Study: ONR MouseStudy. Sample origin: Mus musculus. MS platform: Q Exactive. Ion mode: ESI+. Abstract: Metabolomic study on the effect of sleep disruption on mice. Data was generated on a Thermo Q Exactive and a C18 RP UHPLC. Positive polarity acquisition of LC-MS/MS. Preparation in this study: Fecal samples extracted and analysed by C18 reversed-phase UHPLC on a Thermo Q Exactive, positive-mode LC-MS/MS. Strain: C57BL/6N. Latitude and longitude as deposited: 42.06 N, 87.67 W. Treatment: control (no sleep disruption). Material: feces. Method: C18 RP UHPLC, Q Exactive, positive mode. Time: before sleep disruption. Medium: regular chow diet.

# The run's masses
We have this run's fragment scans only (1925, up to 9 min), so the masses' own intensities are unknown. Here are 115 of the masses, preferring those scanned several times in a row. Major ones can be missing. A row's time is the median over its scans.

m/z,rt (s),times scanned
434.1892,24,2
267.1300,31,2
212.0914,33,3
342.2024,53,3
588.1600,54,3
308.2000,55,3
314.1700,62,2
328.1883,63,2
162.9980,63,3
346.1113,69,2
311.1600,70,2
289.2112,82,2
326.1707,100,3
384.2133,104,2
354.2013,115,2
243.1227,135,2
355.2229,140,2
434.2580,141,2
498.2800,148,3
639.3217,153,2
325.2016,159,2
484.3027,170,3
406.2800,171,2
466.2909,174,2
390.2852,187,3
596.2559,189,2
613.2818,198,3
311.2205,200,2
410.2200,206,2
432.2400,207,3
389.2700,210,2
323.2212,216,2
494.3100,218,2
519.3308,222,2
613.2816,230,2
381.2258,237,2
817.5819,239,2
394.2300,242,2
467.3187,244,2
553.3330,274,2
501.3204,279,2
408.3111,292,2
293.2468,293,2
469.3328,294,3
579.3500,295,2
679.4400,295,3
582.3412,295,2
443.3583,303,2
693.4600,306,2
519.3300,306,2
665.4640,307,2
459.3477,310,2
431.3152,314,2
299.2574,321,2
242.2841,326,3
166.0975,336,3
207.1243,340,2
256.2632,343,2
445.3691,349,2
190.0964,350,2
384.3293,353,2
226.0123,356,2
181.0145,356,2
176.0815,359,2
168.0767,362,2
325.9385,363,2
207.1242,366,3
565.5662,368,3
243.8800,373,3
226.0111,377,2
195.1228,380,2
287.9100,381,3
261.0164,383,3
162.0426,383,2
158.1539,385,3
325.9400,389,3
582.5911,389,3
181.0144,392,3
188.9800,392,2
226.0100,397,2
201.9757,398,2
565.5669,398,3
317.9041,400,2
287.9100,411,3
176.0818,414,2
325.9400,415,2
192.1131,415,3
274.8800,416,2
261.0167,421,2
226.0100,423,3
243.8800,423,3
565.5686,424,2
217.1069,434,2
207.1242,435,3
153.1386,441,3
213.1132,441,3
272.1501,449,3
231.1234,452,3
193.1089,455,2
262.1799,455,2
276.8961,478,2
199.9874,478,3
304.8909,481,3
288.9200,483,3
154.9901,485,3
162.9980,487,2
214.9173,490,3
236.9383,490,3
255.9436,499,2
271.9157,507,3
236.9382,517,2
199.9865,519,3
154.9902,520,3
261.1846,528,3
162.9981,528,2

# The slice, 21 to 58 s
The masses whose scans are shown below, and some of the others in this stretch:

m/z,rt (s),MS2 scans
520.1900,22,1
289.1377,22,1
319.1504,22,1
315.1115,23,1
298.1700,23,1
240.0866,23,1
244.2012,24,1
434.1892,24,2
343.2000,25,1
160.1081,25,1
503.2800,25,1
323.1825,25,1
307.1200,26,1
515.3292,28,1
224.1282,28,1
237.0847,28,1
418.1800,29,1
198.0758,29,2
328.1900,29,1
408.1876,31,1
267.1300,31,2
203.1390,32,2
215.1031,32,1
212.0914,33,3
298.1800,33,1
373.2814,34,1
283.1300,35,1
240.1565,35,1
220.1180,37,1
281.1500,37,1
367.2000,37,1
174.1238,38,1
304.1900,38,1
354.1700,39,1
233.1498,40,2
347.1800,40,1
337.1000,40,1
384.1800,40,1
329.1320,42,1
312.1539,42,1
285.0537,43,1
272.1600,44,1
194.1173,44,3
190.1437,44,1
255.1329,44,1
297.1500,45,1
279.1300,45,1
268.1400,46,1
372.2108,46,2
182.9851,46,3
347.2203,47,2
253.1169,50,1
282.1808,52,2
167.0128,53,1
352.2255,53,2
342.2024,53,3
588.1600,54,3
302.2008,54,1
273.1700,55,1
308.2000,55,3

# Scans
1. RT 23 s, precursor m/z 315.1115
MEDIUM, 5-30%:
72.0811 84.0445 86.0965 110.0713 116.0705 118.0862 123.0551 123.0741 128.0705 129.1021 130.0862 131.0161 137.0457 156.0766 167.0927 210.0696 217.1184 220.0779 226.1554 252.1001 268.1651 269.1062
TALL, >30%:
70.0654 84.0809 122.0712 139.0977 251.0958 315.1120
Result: Mass differences fit CH2O2 to 269.1062, CH2O2 + H2O to 251.0958. Small ions: 118.0862 C5H12NO2+, 116.0705 C5H10NO2+, 86.0965 C5H12N+, 84.0809 C5H10N+, 84.0445 C4H6NO+, 72.0811 C4H10N+, 70.0654 C4H8N+. Ranked ion formulas (unconfirmed): C12H19N4O4S+ 0.23.

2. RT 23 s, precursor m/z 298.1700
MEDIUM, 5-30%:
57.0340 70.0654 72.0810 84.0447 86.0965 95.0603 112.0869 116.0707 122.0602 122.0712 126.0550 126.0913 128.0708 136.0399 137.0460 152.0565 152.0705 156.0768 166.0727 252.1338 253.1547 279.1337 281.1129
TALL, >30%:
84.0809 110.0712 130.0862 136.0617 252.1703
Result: Small ions: 95.0603 C5H7N2+, 86.0965 C5H12N+, 84.0809 C5H10N+, 84.0447 C4H6NO+, 72.0810 C4H10N+, 70.0654 C4H8N+, 57.0340 C3H5O+.

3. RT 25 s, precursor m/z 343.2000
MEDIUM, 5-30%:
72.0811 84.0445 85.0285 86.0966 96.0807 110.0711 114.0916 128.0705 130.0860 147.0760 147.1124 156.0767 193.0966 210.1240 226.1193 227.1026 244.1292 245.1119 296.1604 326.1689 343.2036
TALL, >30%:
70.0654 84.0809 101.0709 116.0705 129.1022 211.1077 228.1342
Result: Likely formula C15H26N4O5 ([M+H]+, ion C15H27N4O5+). Estimated probability 0.80.
Annotated peaks:
  326.1689 C15H24N3O5+ loss of NH3
  296.1604 C14H22N3O4+ loss of CH5NO
  245.1119 C10H17N2O5+ loss of C5H10N2
  244.1292 C10H18N3O4+ loss of C5H9NO
  228.1342 C10H18N3O3+
  227.1026 C10H15N2O4+
  226.1193 C10H16N3O3+
  211.1077 C10H15N2O3+
  210.1240 C10H16N3O2+
  193.0966 C10H13N2O2+
  156.0767 C6H10N3O2+
  147.1124 C6H15N2O2+
  147.0760 C5H11N2O3+
  130.0860 C6H12NO2+
  129.1022 C6H13N2O+
  128.0705 C6H10NO2+
  116.0705 C5H10NO2+
  114.0916 C6H12NO+
  110.0711 C5H8N3+
  101.0709 C4H9N2O+
  96.0807 C6H10N+
  86.0966 C5H12N+
  85.0285 C4H5O2+
  84.0809 C5H10N+
  84.0445 C4H6NO+
  72.0811 C4H10N+
  70.0654 C4H8N+

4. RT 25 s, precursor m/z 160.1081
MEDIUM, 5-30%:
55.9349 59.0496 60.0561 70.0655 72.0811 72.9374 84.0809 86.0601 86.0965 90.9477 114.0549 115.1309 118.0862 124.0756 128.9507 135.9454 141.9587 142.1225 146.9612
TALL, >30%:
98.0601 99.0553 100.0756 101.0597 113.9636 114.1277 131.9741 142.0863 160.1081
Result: Likely formula C6H13N3O2 ([M+H]+, ion C6H14N3O2+).

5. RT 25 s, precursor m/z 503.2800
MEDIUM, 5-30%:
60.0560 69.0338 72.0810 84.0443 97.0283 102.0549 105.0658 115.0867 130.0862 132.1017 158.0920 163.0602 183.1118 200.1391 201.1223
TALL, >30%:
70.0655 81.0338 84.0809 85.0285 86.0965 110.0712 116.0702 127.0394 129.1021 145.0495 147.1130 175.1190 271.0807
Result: Small ions: 116.0702 C5H10NO2+, 115.0867 C5H11N2O+, 102.0549 C4H8NO2+, 86.0965 C5H12N+, 85.0285 C4H5O2+, 84.0809 C5H10N+, 84.0443 C4H6NO+, 72.0810 C4H10N+, 70.0655 C4H8N+.

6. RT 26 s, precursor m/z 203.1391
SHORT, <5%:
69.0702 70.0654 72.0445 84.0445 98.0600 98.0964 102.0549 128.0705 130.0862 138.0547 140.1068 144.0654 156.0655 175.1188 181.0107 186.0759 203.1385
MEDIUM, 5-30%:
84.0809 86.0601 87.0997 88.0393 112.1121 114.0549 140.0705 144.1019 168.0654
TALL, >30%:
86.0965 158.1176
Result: Likely formula C9H18N2O3 ([M+H]+, ion C9H19N2O3+). Estimated probability 0.96.
Annotated peaks:
  203.1385 precursor
  158.1176 C8H16NO2+ loss of CH3NO
  144.1019 C7H14NO2+ loss of C2H5NO
  140.1068 C8H14NO+ loss of CH5NO2
  140.0705 C7H10NO2+
  114.0549 C5H8NO2+ loss of C4H11NO
  112.1121 C7H14N+ loss of C2H5NO3
  88.0393 C3H6NO2+
  86.0965 C5H12N+
  86.0601 C4H8NO+
  84.0809 C5H10N+
Structure candidates for C9H18N2O3 [M+H]+, most likely first:
  22% Leu-ala, CC(C)CC(N)C(=O)NC(C)C(=O)O
  6% H-ile-ala-oh, CCC(C)C(N)C(=O)NC(C)C(=O)O
  72% none of these

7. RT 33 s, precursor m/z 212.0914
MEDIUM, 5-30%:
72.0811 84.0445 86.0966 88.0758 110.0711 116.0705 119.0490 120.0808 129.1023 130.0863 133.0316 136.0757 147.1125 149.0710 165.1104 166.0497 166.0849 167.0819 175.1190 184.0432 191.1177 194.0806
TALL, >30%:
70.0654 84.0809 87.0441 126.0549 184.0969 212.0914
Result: The ion is C10H14NO4+. Estimated probability 0.97.
Annotated peaks:
  212.0914 precursor
  194.0806 C10H12NO3+ loss of H2O
  184.0969 C9H14NO3+ loss of CO
  166.0497 C8H8NO3+ loss of C2H6O
  136.0757 C8H10NO+ loss of C2H4O3
  130.0863 C6H12NO2+ loss of C4H2O2
  126.0549 C6H8NO2+ loss of C4H6O2
  120.0808 C8H10N+ loss of C2H4O4
  119.0490 C8H7O+ loss of C2H7NO3
  116.0705 C5H10NO2+ loss of C5H4O2
  88.0758 C4H10NO+
  87.0441 C4H7O2+
  84.0809 C5H10N+
  84.0445 C4H6NO+
  72.0811 C4H10N+
  70.0654 C4H8N+

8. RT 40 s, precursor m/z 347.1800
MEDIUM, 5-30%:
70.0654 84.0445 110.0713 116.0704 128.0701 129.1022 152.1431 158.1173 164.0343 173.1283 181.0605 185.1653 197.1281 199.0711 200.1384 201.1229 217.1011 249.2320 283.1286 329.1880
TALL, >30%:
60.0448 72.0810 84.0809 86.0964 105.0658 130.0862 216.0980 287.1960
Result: Mass differences fit C6H10O4 to 201.1229. Small ions: 152.1431 C10H18N+, 116.0704 C5H10NO2+, 86.0964 C5H12N+, 84.0809 C5H10N+, 84.0445 C4H6NO+, 72.0810 C4H10N+, 70.0654 C4H8N+, 60.0448 C2H6NO+. Ranked ion formulas (unconfirmed): C15H27N2O7+ 0.13.

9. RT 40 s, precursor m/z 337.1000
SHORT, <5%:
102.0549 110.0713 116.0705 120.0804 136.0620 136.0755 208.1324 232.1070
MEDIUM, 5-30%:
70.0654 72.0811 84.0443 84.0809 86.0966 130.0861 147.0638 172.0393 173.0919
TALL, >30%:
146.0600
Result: Small ions: 86.0966 C5H12N+, 84.0809 C5H10N+, 84.0443 C4H6NO+, 72.0811 C4H10N+, 70.0654 C4H8N+. Ranked ion formulas (unconfirmed): C13H18N2NaO7+ 0.08.

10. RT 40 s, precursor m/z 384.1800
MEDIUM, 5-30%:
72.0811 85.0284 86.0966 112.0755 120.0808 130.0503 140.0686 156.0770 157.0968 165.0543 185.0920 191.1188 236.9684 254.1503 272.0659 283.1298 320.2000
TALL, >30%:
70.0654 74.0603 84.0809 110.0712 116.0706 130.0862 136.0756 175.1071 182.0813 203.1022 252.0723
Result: Small ions: 130.0503 C5H8NO3+, 120.0808 C8H10N+, 116.0706 C5H10NO2+, 86.0966 C5H12N+, 85.0284 C4H5O2+, 84.0809 C5H10N+, 74.0603 C3H8NO+, 72.0811 C4H10N+, 70.0654 C4H8N+.

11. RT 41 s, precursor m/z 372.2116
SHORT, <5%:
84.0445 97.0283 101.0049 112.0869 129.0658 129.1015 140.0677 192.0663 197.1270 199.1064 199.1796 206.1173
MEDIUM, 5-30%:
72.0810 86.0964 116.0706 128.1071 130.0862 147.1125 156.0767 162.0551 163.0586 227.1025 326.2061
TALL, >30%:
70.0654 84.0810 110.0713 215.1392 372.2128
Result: Likely formula C17H29N3O6 ([M+H]+, ion C17H30N3O6+). Estimated probability 0.70.
Annotated peaks:
  372.2128 precursor
  326.2061 C16H28N3O4+ loss of CH2O2
  227.1025 C10H15N2O4+
  215.1392 C10H19N2O3+
  206.1173 C12H16NO2+
  199.1796 C11H23N2O+
  199.1064 C9H15N2O3+
  197.1270 C10H17N2O2+
  192.0663 C10H10NO3+
  162.0551 C9H8NO2+
  156.0767 C6H10N3O2+
  147.1125 C6H15N2O2+
  130.0862 C6H12NO2+
  129.1015 C6H13N2O+
  129.0658 C5H9N2O2+
  128.1071 C7H14NO+
  116.0706 C5H10NO2+
  112.0869 C5H10N3+
  110.0713 C5H8N3+
  97.0283 C5H5O2+
  86.0964 C5H12N+
  84.0810 C5H10N+
  84.0445 C4H6NO+
  72.0810 C4H10N+
  70.0654 C4H8N+

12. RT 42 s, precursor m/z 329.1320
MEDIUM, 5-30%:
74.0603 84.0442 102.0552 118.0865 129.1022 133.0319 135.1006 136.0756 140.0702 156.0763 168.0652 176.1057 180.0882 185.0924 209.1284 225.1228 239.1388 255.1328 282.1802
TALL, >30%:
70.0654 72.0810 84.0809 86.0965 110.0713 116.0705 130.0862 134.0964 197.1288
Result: Best ion formula, uncertain: C12H22N2NaO7+. This ion alone may not settle the call. Estimated probability 0.84.
Annotated peaks:
  255.1328 C10H20N2NaO4+ loss of C2H2O3
  209.1284 C11H17N2O2+
  197.1288 C10H17N2O2+
  168.0652 C8H10NO3+
  140.0702 C7H10NO2+
  136.0756 C8H10NO+
  134.0964 C9H12N+
  130.0862 C6H12NO2+
  129.1022 C6H13N2O+
  118.0865 C5H12NO2+
  116.0705 C5H10NO2+
  102.0552 C4H8NO2+
  86.0965 C5H12N+
  84.0809 C5H10N+
  84.0442 C4H6NO+
  74.0603 C3H8NO+
  72.0810 C4H10N+
  70.0654 C4H8N+

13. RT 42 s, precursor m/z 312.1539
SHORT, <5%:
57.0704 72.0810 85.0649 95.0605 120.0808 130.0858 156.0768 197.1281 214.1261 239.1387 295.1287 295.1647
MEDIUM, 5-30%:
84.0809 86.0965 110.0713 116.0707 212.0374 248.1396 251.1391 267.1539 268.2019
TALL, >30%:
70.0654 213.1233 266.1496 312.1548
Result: Likely formula C12H23N3O5 ([M+Na]+, ion C12H23N3NaO5+). This ion alone may not settle the call. Estimated probability 0.79.
Annotated peaks:
  312.1548 precursor
  266.1496 C11H21N3NaO3+ loss of CH2O2
  213.1233 C10H17N2O3+ loss of C2H6NNaO2
  156.0768 C6H10N3O2+
  120.0808 C8H10N+
  116.0707 C5H10NO2+
  110.0713 C5H8N3+
  95.0605 C5H7N2+
  86.0965 C5H12N+
  84.0809 C5H10N+
  70.0654 C4H8N+
  57.0704 C4H9+

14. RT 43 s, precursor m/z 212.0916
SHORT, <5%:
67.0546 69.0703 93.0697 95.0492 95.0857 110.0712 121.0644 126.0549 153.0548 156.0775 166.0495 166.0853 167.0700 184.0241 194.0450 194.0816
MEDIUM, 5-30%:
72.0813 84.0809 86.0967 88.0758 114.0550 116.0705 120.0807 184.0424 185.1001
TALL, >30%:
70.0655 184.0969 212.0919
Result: The ion is C10H14NO4+. Estimated probability 1.00.
Annotated peaks:
  212.0919 precursor
  184.0969 C9H14NO3+ loss of CO
  120.0807 C8H10N+ loss of C2H4O4
  116.0705 C5H10NO2+ loss of C5H4O2
  114.0550 C5H8NO2+ loss of C5H6O2
  88.0758 C4H10NO+
  84.0809 C5H10N+
  72.0813 C4H10N+
  70.0655 C4H8N+
  69.0703 C5H9+

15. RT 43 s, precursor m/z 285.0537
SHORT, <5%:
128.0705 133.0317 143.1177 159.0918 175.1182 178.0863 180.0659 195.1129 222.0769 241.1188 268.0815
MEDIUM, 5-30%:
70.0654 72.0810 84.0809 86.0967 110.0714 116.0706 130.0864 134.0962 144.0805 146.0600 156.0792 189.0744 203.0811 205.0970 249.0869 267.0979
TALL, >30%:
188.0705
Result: [M+H]+ of C11H12N2O5S, probably 3-(1H-indol-3-yl)-2-(sulfoamino)propanoic acid, O=C(O)C(Cc1c[nH]c2ccccc12)NS(=O)(=O)O. Estimated probability 0.72.
Annotated peaks:
  205.0970 C11H13N2O2+ from *NC(Cc1c[nH]c2ccccc12)C(=O)O
  203.0811 C11H11N2O2+ from *NC(Cc1c[nH]c2ccccc12)C(=O)O
  188.0705 C11H10NO2+ from *C(Cc1c[nH]c2ccccc12)C(=O)O
  146.0600 C9H8NO+
  144.0805 C10H10N+
  134.0962 C9H12N+
  116.0706 C5H10NO2+
  84.0809 C5H10N+
  70.0654 C4H8N+
Structure candidates for C11H12N2O5S [M+H]+, most likely first:
  72% 3-(1H-indol-3-yl)-2-(sulfoamino)propanoic acid, O=C(O)C(Cc1c[nH]c2ccccc12)NS(=O)(=O)O
  28% none of these

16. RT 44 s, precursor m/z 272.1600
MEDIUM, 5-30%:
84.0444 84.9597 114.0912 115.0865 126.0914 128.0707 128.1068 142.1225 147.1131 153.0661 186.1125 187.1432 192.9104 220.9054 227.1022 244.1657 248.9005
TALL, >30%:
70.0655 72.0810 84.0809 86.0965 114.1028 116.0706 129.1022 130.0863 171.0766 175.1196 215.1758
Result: Best ion formula, uncertain: C12H22N3O4+. This ion alone may not settle the call. Estimated probability 0.82.
Annotated peaks:
  244.1657 C11H22N3O3+ loss of CO
  227.1022 C10H15N2O4+ loss of C2H7N
  187.1432 C9H19N2O2+ loss of C3H3NO2
  186.1125 C9H16NO3+ loss of C3H6N2O
  171.0766 C7H11N2O3+
  153.0661 C7H9N2O2+
  147.1131 C6H15N2O2+
  142.1225 C8H16NO+
  130.0863 C6H12NO2+
  129.1022 C6H13N2O+
  128.1068 C7H14NO+
  128.0707 C6H10NO2+
  126.0914 C7H12NO+
  116.0706 C5H10NO2+
  115.0865 C5H11N2O+
  114.1028 C5H12N3+
  114.0912 C6H12NO+
  86.0965 C5H12N+
  84.0809 C5H10N+
  84.0444 C4H6NO+
  72.0810 C4H10N+
  70.0655 C4H8N+

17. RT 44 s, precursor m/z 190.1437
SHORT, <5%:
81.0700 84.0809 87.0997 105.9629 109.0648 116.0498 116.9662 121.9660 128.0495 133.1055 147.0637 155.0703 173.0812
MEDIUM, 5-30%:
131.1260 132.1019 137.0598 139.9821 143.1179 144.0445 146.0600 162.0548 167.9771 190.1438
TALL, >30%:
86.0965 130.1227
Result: Likely formula C9H19NO3 ([M+H]+, ion C9H20NO3+). Estimated probability 0.83.
Annotated peaks:
  190.1438 precursor
  132.1019 C6H14NO2+ loss of C3H6O
  130.1227 C7H16NO+ loss of C2H4O2
  86.0965 C5H12N+
Structure candidates for C9H19NO3 [M+H]+, most likely first:
  21% CCC(C)C(NC(C)CO)C(=O)O
  20% CC(C)CC(NC(C)CO)C(=O)O
  59% none of these

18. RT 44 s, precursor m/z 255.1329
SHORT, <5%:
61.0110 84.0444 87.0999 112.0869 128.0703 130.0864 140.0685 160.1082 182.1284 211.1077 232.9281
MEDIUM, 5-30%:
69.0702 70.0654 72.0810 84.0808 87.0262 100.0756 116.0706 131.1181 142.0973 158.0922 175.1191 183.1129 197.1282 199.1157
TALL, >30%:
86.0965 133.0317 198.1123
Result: Small ions: 116.0706 C5H10NO2+, 86.0965 C5H12N+, 84.0808 C5H10N+, 72.0810 C4H10N+, 70.0654 C4H8N+, 69.0702 C5H9+.

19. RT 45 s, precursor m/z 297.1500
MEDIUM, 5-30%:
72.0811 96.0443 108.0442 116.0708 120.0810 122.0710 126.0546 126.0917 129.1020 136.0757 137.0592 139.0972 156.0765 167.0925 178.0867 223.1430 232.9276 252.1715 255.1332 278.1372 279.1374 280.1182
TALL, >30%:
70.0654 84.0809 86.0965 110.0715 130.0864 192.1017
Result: Small ions: 120.0810 C8H10N+, 116.0708 C5H10NO2+, 86.0965 C5H12N+, 84.0809 C5H10N+, 72.0811 C4H10N+, 70.0654 C4H8N+.

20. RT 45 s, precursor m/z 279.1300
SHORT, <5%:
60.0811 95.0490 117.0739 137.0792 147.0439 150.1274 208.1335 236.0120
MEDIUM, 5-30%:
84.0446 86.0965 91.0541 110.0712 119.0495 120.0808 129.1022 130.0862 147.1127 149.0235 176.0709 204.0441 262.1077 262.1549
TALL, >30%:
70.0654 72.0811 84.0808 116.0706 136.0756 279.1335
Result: Small ions: 120.0808 C8H10N+, 116.0706 C5H10NO2+, 91.0541 C7H7+, 86.0965 C5H12N+, 84.0808 C5H10N+, 84.0446 C4H6NO+, 72.0811 C4H10N+, 70.0654 C4H8N+. Ranked ion formulas (unconfirmed): C9H19N4O6+ 0.24.

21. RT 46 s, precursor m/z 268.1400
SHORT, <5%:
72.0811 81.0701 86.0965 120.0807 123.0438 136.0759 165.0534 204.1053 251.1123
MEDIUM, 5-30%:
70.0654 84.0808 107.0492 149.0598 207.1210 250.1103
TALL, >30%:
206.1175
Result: Small ions: 84.0808 C5H10N+, 70.0654 C4H8N+.

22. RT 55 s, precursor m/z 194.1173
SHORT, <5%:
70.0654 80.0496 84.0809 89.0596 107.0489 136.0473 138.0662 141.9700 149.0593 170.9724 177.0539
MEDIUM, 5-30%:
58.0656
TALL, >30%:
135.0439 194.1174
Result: Likely formula C11H16NO2 ([M]+, ion C11H16NO2+). Estimated probability 0.84.
Annotated peaks:
  194.1174 precursor
  149.0593 C9H9O2+ loss of C2H7N
  135.0439 C8H7O2+ loss of C3H9N
  84.0809 C5H10N+
  70.0654 C4H8N+
  58.0656 C3H8N+
Structure candidates for C11H16NO2 [M]+, most likely first:
  55% (4-carboxyphenyl)methyl-trimethylazanium, C[N+](C)(C)Cc1ccc(C(=O)O)cc1
  6% (3-carboxyphenyl)methyl-trimethylazanium, C[N+](C)(C)Cc1cccc(C(=O)O)c1
  39% none of these

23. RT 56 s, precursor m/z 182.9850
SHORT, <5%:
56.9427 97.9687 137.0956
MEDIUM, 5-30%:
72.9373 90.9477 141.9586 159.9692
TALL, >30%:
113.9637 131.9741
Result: Reads as inorganic or metal-containing ion. Estimated probability 0.80.

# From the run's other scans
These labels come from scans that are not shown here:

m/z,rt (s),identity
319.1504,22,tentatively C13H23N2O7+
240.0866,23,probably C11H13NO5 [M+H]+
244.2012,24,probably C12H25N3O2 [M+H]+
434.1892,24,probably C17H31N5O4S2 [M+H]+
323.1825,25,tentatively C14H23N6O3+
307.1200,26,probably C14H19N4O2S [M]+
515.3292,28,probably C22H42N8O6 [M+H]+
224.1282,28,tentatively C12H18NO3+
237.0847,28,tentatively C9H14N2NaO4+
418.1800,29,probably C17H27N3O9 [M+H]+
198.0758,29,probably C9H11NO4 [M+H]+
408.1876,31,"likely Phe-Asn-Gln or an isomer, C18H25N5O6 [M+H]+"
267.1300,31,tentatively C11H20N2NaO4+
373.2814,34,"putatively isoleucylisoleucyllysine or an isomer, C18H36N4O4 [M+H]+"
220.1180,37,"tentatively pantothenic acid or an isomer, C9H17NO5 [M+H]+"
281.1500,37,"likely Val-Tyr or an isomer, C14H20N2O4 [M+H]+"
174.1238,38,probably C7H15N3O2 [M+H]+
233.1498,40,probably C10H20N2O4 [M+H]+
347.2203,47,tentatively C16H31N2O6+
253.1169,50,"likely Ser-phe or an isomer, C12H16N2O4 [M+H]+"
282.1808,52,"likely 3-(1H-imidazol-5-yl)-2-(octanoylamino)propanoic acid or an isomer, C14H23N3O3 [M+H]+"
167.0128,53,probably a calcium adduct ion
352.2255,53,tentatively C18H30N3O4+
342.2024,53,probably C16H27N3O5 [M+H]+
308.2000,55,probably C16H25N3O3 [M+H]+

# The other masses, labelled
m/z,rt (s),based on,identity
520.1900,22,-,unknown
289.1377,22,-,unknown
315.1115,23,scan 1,unknown
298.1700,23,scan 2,unknown
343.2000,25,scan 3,probably C15H26N4O5 [M+H]+
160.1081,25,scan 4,probably C6H13N3O2 [M+H]+
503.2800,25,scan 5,unknown
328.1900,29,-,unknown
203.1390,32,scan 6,probably C9H18N2O3 [M+H]+
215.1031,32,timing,probably [M+NH4]+ of the molecule that gives 198.0758 (C9H11NO4)
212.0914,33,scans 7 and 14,C10H14NO4+
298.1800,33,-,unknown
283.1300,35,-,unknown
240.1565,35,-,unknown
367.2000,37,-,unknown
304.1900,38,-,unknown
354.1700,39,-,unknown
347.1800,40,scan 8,unknown
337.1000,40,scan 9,unknown
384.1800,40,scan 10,unknown
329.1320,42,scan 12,tentatively C12H22N2NaO7+
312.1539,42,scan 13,probably C12H23N3O5 [M+Na]+
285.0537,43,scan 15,"likely 3-(1H-indol-3-yl)-2-(sulfoamino)propanoic acid, C11H12N2O5S [M+H]+"
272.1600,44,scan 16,tentatively C12H22N3O4+
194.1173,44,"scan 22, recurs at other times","probably C11H16NO2 [M]+ (perhaps background, or a peak's tail)"
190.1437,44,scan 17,probably C9H19NO3 [M+H]+
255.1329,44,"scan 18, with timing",probably [M+Na]+ of the molecule that gives 233.1498 (C10H20N2O4)
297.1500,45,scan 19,unknown
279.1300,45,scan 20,unknown
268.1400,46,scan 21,unknown
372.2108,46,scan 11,probably C17H29N3O6 [M+H]+
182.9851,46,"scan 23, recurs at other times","probably an inorganic or metal-containing ion (perhaps background, or a peak's tail)"
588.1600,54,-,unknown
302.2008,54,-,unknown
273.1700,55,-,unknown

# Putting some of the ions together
- At 29 s, 2 masses probably come from one molecule, C9H11NO4: 198.0758 [M+H]+ and 215.1031 [M+NH4]+.
- At 40 s, 2 masses probably come from one molecule, C10H20N2O4: 233.1498 [M+H]+ and 255.1329 [M+Na]+.